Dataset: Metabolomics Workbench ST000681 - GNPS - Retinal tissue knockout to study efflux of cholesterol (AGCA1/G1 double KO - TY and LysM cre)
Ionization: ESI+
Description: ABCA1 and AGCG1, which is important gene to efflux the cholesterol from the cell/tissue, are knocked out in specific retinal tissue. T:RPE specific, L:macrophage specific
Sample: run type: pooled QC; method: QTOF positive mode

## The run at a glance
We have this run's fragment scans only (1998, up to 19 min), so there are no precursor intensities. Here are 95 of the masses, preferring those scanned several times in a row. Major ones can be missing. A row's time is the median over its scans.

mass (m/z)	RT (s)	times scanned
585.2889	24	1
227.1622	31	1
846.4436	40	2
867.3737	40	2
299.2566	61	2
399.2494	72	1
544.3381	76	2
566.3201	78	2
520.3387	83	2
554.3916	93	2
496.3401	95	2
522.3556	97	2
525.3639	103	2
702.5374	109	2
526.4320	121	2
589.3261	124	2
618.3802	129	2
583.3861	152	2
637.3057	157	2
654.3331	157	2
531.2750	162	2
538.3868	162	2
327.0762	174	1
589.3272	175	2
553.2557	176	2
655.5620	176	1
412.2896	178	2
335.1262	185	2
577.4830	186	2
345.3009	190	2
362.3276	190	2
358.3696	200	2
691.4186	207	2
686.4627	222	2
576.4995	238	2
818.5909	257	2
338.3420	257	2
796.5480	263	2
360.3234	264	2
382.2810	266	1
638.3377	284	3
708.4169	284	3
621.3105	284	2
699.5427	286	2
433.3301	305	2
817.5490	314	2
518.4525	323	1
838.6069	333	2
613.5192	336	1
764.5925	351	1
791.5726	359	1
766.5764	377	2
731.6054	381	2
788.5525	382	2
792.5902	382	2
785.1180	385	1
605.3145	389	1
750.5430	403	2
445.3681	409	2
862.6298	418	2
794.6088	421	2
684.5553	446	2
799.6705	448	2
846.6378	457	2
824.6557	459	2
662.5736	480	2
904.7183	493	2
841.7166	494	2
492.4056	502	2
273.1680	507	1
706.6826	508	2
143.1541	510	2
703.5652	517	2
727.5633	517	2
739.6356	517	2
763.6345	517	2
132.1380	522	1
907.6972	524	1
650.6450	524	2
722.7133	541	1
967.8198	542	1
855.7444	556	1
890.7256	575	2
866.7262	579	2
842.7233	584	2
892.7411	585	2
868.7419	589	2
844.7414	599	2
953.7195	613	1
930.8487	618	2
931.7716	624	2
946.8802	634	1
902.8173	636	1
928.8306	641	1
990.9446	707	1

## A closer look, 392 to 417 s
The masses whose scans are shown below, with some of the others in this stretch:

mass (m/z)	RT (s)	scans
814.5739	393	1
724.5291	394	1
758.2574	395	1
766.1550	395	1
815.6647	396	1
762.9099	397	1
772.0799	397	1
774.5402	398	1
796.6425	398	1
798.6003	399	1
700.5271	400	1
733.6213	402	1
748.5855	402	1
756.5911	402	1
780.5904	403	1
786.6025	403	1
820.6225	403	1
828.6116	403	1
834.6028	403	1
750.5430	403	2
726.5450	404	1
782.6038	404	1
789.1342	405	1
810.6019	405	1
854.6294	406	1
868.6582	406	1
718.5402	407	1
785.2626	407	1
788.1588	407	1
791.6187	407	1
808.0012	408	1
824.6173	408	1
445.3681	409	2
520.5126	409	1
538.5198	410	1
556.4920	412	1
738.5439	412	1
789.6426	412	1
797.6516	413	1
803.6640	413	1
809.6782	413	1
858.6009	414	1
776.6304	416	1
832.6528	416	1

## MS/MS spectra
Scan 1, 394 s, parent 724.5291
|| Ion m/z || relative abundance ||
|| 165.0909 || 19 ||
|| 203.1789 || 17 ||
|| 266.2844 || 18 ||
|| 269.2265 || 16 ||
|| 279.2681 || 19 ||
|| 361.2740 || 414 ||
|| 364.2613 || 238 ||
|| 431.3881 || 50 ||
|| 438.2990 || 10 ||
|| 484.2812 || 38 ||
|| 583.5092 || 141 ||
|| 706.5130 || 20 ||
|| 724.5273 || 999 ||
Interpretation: Mass differences fit C2H8NO4P to 583.5092. Assigned product ions: 706.5130 C41H73NO6P+, 583.5092 C39H67O3+, 484.2812 C25H43NO6P+, 431.3881 C29H51O2+, 361.2740 C23H37O3+, 279.2681 C19H35O+. Tentatively the lipid PE O-36:5 (C41H74NO7P, [M+H]+).

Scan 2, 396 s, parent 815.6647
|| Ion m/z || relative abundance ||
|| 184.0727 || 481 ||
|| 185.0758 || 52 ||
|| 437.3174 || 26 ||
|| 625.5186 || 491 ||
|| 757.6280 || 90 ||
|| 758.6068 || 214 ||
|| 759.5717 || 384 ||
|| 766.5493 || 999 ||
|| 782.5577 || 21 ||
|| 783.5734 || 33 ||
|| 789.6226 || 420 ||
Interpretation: Peaks explained: 758.6068 C43H85NO7P+, 184.0727 C5H15NO4P+. Ion formula probably C46H92N2O7P+.

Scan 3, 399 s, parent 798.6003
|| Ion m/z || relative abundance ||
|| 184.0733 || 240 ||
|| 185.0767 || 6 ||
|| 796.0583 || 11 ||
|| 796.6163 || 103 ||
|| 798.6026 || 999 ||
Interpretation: C45H85NO8P+; most likely C45H84NO8P as [M+H]+. No structure assigned.

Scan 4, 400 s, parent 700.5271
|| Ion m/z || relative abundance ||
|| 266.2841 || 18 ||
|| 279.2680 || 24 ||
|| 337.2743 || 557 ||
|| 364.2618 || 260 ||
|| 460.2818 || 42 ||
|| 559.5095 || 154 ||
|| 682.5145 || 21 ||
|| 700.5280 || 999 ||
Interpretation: Mass differences fit C2H8NO4P to 559.5095. Tentatively the lipid PE O-34:3 (C39H74NO7P, [M+H]+).

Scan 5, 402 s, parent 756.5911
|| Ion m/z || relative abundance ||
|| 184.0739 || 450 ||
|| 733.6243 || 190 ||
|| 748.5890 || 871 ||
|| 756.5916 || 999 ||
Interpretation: Ion formula probably C43H83NO7P+.

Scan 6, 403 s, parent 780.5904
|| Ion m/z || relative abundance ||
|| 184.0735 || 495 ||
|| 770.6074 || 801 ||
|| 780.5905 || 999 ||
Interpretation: Ion formula probably C45H83NO7P+.

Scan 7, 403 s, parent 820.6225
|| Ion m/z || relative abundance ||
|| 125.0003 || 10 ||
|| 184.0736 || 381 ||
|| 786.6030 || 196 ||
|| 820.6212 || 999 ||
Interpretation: ether phosphatidylcholine; PC O-40:6; C48H86NO7P; [M+H]+.

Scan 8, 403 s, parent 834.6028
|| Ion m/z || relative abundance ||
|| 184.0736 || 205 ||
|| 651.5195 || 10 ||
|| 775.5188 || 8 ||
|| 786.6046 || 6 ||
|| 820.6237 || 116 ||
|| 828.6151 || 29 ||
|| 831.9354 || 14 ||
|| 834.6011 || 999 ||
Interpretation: C48H85NO8P+; most likely C48H84NO8P as [M+H]+. No structure assigned.

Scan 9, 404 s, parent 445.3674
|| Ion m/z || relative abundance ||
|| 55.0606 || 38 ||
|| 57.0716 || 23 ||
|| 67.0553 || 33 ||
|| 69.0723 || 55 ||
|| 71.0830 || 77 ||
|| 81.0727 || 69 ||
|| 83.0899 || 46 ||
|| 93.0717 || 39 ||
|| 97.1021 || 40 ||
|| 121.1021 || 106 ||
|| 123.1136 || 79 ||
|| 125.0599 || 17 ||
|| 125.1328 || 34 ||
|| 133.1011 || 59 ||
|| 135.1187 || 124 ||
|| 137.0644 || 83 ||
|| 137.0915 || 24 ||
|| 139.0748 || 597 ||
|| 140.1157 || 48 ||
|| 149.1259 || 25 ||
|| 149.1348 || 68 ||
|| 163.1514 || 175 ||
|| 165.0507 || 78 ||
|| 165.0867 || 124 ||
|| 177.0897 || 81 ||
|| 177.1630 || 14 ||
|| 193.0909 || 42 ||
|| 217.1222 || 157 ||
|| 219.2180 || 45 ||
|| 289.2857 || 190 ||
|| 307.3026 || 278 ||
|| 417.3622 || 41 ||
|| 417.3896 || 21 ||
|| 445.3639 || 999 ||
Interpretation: The ion is C29H49O3+. A better scan would help confirm this.

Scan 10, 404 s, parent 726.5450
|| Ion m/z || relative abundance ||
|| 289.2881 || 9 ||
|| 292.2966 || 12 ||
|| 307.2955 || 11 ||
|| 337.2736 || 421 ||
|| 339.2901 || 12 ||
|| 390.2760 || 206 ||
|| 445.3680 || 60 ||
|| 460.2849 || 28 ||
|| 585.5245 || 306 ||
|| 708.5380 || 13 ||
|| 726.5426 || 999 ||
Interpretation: The ion is C41H77NO7P+.

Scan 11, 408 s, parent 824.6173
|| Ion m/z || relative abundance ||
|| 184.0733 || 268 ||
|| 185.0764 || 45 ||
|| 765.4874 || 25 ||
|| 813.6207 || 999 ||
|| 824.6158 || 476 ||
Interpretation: Ion formula probably C47H87NO8P+. Much of the strong signal is not assigned to this ion.

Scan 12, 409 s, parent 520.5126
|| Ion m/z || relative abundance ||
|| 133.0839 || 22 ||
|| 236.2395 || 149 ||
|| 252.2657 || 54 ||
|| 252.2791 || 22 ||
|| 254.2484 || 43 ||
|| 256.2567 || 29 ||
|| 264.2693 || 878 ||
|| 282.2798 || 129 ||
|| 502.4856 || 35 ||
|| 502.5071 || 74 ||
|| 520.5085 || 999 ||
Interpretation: Assigned product ions: 282.2798 C18H36NO+, 264.2693 C18H34N+. The ion is C34H66NO2+. Class: Sphingolipids.

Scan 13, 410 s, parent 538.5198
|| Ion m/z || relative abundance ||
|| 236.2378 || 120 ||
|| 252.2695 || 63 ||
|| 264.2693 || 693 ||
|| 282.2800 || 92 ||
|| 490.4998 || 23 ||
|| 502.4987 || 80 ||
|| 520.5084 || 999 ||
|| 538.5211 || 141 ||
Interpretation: Lipid: Cer 18:1;O2/16:0 (C34H67NO3, [M+H]+).

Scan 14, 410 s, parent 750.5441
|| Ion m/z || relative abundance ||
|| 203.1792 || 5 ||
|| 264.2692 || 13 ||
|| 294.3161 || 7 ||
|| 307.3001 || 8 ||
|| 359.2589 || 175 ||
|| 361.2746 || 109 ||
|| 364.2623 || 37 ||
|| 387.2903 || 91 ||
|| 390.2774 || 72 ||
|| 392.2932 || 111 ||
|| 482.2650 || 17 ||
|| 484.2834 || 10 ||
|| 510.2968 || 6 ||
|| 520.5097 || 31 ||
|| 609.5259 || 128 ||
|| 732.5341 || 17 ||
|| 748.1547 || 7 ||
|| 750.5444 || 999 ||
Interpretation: Assigned ions: 609.5259 C41H69O3+, 359.2589 C23H35O3+. Lipid PE O-38:6 (C43H76NO7P, [M+H]+); chains and positions are not fixed.

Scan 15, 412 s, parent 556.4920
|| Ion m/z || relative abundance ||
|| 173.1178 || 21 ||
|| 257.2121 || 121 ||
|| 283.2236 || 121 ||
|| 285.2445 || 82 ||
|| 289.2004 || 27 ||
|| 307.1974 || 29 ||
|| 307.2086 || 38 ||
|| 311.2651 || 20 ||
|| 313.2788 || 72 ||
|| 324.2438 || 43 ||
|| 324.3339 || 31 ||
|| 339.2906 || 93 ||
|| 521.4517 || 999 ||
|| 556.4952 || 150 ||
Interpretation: Mass differences fit H2O + NH3 to 521.4517. The ion is C33H66NO5+. A better scan would help confirm this.

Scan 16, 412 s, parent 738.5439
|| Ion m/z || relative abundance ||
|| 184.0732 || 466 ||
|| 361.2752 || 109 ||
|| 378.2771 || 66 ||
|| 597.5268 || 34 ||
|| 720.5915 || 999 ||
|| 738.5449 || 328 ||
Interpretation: Ion formula probably C42H77NO7P+. A better scan would help confirm this. Much of the strong signal is not assigned to this ion.

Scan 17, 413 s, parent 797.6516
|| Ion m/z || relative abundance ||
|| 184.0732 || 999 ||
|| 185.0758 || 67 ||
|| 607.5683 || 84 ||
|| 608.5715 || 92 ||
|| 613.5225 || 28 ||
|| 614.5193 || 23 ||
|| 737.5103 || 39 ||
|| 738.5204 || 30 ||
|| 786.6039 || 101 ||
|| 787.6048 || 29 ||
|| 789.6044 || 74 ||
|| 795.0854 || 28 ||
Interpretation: The ion is C46H90N2O6P+.

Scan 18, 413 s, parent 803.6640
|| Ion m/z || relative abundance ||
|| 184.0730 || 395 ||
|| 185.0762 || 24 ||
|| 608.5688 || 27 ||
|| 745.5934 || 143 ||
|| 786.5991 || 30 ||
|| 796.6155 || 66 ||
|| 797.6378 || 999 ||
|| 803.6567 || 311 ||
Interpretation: Ion formula probably C45H92N2O7P+. Much of the strong signal is not assigned to this ion.

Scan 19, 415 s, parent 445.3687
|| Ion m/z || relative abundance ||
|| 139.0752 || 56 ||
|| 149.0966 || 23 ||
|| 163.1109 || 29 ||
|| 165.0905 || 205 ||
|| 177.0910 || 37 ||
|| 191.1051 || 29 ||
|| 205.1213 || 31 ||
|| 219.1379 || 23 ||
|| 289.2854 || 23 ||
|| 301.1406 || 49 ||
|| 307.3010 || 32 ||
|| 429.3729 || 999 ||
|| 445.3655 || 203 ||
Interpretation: Ion formula probably C29H49O3+. A better scan would help confirm this.

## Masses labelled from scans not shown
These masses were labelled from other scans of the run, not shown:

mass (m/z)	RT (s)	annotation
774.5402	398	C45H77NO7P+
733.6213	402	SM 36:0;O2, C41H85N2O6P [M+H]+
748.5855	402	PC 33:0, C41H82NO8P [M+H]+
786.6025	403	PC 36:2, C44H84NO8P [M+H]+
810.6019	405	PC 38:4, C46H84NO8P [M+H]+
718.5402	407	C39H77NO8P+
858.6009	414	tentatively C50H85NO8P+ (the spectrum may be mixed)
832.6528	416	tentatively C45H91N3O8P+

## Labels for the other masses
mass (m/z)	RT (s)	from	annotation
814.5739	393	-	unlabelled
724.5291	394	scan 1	tentatively PE O-36:5, C41H74NO7P [M+H]+
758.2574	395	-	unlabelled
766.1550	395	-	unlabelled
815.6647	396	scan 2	tentatively C46H92N2O7P+
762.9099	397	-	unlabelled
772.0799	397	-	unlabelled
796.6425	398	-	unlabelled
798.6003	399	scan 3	probably C45H84NO8P [M+H]+
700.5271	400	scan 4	tentatively PE O-34:3, C39H74NO7P [M+H]+
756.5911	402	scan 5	tentatively C43H83NO7P+
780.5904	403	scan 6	tentatively C45H83NO7P+
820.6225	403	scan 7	PC O-40:6, C48H86NO7P [M+H]+
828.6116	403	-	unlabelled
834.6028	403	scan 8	probably C48H84NO8P [M+H]+
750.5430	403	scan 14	PE O-38:6, C43H76NO7P [M+H]+
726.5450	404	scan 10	C41H77NO7P+
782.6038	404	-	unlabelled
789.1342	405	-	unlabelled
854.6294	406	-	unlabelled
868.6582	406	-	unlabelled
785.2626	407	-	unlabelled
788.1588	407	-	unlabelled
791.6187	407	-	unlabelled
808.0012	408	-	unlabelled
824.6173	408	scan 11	tentatively C47H87NO8P+ (the spectrum may be mixed)
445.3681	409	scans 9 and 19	probably C29H49O3+
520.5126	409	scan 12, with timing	probably [M+H-H2O]+ of the molecule that gives 538.5198 (Cer 18:1;O2/16:0)
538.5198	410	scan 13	Cer 18:1;O2/16:0, C34H67NO3 [M+H]+
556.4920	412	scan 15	probably C33H66NO5+
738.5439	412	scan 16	tentatively C42H77NO7P+ (the spectrum may be mixed)
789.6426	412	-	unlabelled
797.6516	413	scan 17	C46H90N2O6P+
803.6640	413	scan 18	tentatively C45H92N2O7P+ (the spectrum may be mixed)
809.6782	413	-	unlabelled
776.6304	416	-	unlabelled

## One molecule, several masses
- At 410 s, 2 masses probably come from one molecule, Cer 18:1;O2/16:0 (C34H67NO3): 538.5198 [M+H]+ and 520.5126 [M+H-H2O]+.